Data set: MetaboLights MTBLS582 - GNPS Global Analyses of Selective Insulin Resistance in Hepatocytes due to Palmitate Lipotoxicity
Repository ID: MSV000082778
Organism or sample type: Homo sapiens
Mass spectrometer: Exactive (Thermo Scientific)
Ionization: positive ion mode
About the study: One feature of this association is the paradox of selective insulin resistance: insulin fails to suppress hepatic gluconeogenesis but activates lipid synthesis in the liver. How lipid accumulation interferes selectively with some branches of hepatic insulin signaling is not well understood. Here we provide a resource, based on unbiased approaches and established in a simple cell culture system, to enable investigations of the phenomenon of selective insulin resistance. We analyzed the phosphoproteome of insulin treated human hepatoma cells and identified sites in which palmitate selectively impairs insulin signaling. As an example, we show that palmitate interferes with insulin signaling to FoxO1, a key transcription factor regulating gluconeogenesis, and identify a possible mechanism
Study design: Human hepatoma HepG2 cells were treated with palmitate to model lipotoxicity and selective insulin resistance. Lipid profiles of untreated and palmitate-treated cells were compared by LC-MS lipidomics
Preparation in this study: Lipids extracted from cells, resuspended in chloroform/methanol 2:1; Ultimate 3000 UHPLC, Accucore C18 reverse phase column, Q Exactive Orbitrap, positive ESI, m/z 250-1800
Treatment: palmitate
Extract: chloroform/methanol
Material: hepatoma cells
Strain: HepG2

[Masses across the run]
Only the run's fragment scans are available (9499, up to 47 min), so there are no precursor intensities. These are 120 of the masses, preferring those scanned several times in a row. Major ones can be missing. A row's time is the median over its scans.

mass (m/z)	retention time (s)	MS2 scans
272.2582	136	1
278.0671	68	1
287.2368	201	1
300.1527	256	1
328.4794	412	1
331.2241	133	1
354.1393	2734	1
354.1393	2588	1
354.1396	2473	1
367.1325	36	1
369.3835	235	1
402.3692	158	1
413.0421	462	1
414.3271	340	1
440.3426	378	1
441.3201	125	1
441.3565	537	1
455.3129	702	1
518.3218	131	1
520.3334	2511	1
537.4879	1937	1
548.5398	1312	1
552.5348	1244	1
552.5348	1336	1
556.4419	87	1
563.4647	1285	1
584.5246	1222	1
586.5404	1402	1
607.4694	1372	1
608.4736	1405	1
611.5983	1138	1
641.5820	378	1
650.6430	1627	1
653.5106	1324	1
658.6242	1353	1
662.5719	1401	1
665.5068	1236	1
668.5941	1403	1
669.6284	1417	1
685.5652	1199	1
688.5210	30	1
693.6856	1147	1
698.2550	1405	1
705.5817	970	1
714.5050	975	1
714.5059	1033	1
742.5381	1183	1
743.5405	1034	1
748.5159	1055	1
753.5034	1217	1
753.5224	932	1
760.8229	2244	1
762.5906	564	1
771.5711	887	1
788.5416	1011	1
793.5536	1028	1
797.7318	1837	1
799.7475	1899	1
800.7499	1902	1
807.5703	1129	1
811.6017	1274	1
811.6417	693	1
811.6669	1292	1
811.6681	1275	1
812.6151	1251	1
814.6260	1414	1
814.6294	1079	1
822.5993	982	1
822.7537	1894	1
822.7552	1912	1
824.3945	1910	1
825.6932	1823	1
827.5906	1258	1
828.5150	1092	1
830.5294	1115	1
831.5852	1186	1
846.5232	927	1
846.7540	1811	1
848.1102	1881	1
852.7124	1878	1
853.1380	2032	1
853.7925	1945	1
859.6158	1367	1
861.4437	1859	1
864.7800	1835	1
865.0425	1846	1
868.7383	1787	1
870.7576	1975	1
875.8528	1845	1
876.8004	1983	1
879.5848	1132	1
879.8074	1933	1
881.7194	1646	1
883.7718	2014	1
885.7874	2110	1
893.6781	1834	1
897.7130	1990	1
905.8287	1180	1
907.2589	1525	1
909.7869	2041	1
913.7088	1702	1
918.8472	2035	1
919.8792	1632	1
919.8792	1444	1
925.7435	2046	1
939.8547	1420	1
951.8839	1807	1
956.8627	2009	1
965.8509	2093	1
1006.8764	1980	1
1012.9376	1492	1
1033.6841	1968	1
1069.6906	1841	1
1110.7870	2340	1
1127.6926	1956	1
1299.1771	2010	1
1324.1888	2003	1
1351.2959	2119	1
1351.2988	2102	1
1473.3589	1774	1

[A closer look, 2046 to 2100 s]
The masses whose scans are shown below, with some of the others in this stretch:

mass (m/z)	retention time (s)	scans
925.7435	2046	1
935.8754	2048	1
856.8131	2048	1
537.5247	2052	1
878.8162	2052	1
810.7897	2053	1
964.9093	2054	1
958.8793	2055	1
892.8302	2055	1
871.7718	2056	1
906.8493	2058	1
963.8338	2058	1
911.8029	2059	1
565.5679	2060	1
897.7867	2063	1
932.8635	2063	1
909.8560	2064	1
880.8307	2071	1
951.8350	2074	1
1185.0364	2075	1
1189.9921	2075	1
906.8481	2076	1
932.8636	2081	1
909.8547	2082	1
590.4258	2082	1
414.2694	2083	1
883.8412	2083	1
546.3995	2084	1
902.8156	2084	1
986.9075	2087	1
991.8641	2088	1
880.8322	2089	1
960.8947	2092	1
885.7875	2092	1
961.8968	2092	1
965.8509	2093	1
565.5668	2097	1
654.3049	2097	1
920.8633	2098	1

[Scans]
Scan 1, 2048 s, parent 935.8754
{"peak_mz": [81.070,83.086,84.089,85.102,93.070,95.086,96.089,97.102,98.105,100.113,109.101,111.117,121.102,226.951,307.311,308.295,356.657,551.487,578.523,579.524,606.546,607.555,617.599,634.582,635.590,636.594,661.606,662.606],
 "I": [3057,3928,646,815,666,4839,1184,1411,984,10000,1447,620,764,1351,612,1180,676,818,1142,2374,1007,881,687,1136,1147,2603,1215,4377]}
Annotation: Ion formula probably C58H115N2O6+. Confidence 0.54. Class: Fatty Acyls.

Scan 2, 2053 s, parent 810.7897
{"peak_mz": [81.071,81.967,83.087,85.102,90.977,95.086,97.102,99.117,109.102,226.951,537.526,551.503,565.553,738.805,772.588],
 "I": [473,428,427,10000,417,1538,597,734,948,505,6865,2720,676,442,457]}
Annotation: Tentative: TG O-48:0 (C51H100O5, [M+NH4]+).

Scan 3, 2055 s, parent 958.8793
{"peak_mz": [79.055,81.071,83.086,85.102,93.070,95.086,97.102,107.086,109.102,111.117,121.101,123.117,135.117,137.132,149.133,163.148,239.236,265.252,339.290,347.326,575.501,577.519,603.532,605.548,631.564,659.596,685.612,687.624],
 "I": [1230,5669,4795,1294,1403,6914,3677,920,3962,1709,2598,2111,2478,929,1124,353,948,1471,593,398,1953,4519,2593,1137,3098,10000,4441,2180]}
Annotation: Level 3: TG 58:3 | C61H112O6 | [M+NH4]+.

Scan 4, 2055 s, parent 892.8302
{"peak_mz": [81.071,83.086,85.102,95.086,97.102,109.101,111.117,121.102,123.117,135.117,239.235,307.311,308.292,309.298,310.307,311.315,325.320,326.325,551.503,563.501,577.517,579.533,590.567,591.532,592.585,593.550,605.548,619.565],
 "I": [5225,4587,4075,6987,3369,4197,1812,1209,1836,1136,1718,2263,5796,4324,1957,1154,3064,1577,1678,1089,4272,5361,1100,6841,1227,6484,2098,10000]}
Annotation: triacylglycerol; TG 53:1; C56H106O6; [M+NH4]+. Only the total of carbons and double bonds is known.

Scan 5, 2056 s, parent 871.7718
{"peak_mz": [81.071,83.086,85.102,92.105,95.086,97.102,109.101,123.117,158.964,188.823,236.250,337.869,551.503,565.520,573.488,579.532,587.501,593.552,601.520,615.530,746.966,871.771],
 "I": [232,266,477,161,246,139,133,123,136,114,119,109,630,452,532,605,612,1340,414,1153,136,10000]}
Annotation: Ion formula probably C54H104NaO6+.

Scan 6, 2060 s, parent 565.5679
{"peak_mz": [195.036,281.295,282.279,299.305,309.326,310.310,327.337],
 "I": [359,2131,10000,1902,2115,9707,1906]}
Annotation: Ion formula C36H73N2O2+; adduct and structure open.

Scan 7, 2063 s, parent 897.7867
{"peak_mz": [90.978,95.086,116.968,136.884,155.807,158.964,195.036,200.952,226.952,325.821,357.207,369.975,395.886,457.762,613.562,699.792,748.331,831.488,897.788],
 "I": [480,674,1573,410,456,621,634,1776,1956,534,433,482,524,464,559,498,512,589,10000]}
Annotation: Ion formula probably C56H106NaO6+. This ion alone may not settle the call.

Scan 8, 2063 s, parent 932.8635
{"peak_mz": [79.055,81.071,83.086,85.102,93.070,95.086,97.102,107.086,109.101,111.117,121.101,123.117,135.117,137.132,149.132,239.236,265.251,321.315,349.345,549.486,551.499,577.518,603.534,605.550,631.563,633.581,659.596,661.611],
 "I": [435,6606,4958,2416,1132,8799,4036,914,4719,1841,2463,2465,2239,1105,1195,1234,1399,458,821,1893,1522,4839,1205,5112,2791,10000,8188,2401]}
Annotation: [M+NH4]+ of TG 56:2, C59H110O6 (rule-based lipid annotation).

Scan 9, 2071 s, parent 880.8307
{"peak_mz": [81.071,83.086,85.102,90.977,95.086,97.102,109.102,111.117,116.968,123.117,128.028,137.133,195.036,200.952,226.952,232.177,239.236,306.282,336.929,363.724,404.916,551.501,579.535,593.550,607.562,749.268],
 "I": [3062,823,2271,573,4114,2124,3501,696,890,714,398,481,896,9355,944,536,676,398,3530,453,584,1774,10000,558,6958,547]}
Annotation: triacylglycerol; TG 52:0; C55H106O6; [M+NH4]+.

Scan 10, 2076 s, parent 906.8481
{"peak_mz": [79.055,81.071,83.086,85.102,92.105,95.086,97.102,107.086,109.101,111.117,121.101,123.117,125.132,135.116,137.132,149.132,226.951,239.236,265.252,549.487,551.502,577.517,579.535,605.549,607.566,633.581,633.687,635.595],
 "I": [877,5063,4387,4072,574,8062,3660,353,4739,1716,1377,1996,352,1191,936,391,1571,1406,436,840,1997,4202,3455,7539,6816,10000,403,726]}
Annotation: triacylglycerol; TG 54:1; C57H108O6; [M+NH4]+.

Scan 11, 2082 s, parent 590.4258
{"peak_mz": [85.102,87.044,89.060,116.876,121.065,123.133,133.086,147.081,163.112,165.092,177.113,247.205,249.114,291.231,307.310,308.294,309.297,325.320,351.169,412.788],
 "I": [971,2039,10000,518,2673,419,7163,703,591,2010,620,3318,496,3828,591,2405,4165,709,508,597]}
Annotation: Tentatively CCCCCCCCCc1ccc(OCCOCCOCCOCCOCCOCCOCCOCCO)cc1 or a related isomer (C31H56O9, [M+NH4]+). Confidence 0.51. Class: Phenol ethers.
Candidates for C31H56O9 [M+NH4]+, with the chance of each:
- CCCCCCCCCc1ccc(OCCOCCOCCOCCOCCOCCOCCOCCO)cc1, p=15%
- CCCCCCC(C)(C)c1ccc(OCCOCCOCCOCCOCCOCCOCCOCCO)cc1, p=15%
- something else, p=70%

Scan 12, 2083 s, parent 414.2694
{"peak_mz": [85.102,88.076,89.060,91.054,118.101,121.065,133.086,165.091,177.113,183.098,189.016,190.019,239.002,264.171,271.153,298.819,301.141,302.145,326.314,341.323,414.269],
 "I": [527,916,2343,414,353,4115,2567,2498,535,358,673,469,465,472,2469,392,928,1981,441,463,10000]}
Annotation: Ion formula probably C18H40NO9+. This spectrum alone may not be enough to confirm it. Confidence 0.52.

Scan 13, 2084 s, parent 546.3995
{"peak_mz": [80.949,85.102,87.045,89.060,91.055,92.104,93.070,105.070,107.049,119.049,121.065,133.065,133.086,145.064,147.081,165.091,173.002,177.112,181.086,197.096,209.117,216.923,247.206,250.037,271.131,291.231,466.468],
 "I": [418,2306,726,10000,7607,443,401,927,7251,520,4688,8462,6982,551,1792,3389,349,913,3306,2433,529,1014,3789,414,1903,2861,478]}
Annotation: Ion C29H56NO8+, likely [M+NH4]+ of C29H52O8; structure open. Confidence 0.99. Class: Phenol ethers.
Candidates for C29H52O8 [M+NH4]+, with the chance of each:
- CCCCCCCCCc1ccc(OCCOCCOCCOCCOCCOCCOCCO)cc1, p=45%
- CCCCCCCCCc1ccccc1OCCOCCOCCOCCOCCOCCOCCO, p=21%
- something else, p=34%

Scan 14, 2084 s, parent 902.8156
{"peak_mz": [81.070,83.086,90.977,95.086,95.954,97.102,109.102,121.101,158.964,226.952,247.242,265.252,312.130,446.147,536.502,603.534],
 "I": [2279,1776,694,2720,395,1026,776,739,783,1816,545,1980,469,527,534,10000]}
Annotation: Ion formula C55H109NNaO6+; adduct and structure open. This ion alone may not settle the call. Confidence 0.96.

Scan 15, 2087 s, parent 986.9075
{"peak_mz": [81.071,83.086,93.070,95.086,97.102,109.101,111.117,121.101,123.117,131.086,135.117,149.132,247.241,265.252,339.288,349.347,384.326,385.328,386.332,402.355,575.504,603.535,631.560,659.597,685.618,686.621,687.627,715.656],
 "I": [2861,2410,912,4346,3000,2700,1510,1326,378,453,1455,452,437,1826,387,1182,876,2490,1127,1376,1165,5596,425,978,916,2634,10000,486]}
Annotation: [M+NH4]+ of TG 60:3, C63H116O6 (rule-based lipid annotation). Only the total of carbons and double bonds is known.

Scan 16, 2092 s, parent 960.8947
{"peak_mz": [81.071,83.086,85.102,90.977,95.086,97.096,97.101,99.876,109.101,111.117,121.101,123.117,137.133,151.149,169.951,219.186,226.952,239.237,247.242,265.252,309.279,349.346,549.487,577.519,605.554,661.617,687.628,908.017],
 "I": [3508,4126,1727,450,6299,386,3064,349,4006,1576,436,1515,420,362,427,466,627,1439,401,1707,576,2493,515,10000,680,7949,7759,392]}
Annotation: triacylglycerol; TG 58:2; C61H114O6; [M+NH4]+.

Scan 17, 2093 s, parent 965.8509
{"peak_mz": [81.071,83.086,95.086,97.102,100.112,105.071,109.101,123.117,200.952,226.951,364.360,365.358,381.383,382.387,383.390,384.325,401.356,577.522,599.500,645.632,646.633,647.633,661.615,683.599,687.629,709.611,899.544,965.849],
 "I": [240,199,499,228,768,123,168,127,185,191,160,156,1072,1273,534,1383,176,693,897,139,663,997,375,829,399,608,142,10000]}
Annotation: Appears at about the same time as scan 16, and the two masses fit one molecule, C61H114O6, as [M+NH4]+ there and [M+Na]+ here. That would make the ion C61H114NaO6+.

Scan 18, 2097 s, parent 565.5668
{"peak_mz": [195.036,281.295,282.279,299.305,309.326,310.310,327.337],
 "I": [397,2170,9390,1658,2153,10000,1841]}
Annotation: Ion formula C36H73N2O2+; adduct and structure open.

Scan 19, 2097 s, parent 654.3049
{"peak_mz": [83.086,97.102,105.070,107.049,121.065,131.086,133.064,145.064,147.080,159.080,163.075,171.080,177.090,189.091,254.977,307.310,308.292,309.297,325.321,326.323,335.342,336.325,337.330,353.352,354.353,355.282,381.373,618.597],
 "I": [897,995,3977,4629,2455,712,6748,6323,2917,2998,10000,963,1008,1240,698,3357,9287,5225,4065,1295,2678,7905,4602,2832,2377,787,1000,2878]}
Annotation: Fragments with one fitting formula: 121.065 C8H9O+, 107.049 C7H7O+, 105.070 C8H9+, 97.102 C7H13+, 83.086 C6H11+.

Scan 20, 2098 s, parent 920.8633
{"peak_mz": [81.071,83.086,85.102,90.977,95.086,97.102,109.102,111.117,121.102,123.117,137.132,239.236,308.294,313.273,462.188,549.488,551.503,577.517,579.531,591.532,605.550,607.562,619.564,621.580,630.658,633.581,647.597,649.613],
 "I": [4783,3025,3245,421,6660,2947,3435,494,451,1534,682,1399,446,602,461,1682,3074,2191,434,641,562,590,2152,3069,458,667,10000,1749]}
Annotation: Level 3: TG 55:1 | C58H110O6 | [M+NH4]+.

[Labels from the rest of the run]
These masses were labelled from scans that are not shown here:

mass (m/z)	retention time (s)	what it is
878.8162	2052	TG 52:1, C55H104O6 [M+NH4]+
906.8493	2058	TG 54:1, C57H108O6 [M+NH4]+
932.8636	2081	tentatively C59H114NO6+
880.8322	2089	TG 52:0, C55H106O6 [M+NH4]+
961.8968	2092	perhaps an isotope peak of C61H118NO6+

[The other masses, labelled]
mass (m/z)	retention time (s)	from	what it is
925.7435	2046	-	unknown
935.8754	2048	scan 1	tentatively C58H115N2O6+
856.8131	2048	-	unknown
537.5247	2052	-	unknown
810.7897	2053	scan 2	tentatively TG O-48:0 or an isomer, C51H100O5 [M+NH4]+
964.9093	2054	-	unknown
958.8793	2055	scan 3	TG 58:3, C61H112O6 [M+NH4]+
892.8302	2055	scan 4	TG 53:1, C56H106O6 [M+NH4]+
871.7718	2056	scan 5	tentatively C54H104NaO6+
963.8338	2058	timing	probably [M+Na]+ of the molecule that gives 958.8793 (TG 58:3)
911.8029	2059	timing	probably [M+Na]+ of the molecule that gives 906.8493 (TG 54:1)
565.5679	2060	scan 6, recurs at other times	probably C36H73N2O2+ (perhaps background, or a peak's tail)
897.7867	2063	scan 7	tentatively C56H106NaO6+
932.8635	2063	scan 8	TG 56:2, C59H110O6 [M+NH4]+
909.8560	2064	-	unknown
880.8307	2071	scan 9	TG 52:0, C55H106O6 [M+NH4]+
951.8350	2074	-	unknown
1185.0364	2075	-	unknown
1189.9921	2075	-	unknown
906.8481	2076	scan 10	TG 54:1, C57H108O6 [M+NH4]+
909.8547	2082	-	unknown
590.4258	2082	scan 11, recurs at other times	tentatively CCCCCCCCCc1ccc(OCCOCCOCCOCCOCCOCCOCCOCCO)cc1 or an isomer, C31H56O9 [M+NH4]+, usually a lab contaminant (perhaps background, or a peak's tail)
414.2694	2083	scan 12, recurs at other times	tentatively C18H40NO9+ (perhaps background, or a peak's tail)
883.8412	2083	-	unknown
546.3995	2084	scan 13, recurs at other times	probably C29H52O8 [M+NH4]+ (perhaps background, or a peak's tail)
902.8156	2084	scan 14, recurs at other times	probably C55H109NNaO6+ (perhaps background, or a peak's tail)
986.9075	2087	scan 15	TG 60:3, C63H116O6 [M+NH4]+
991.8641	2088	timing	probably [M+Na]+ of the molecule that gives 986.9075 (TG 60:3)
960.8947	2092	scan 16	TG 58:2, C61H114O6 [M+NH4]+
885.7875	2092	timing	probably [M+Na]+ of the molecule that gives 880.8322 (TG 52:0)
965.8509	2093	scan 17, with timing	probably [M+Na]+ of the molecule that gives 960.8947 (TG 58:2)
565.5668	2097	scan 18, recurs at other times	probably C36H73N2O2+ (perhaps background, or a peak's tail)
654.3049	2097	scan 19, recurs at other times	unknown (perhaps background, or a peak's tail)
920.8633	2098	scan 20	TG 55:1, C58H110O6 [M+NH4]+

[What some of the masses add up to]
- At 2055 s, 2 masses probably come from one molecule, TG 58:3 (C61H112O6): 958.8793 [M+NH4]+ and 963.8338 [M+Na]+.
- At 2058 s, 2 masses probably come from one molecule, TG 54:1 (C57H108O6): 906.8493 [M+NH4]+ and 911.8029 [M+Na]+.
- At 2087 s, 2 masses probably come from one molecule, TG 60:3 (C63H116O6): 986.9075 [M+NH4]+ and 991.8641 [M+Na]+.
- At 2089 s, 2 masses probably come from one molecule, TG 52:0 (C55H106O6): 880.8322 [M+NH4]+ and 885.7875 [M+Na]+.
- At 2092 s, 2 masses probably come from one molecule, TG 58:2 (C61H114O6): 960.8947 [M+NH4]+ and 965.8509 [M+Na]+.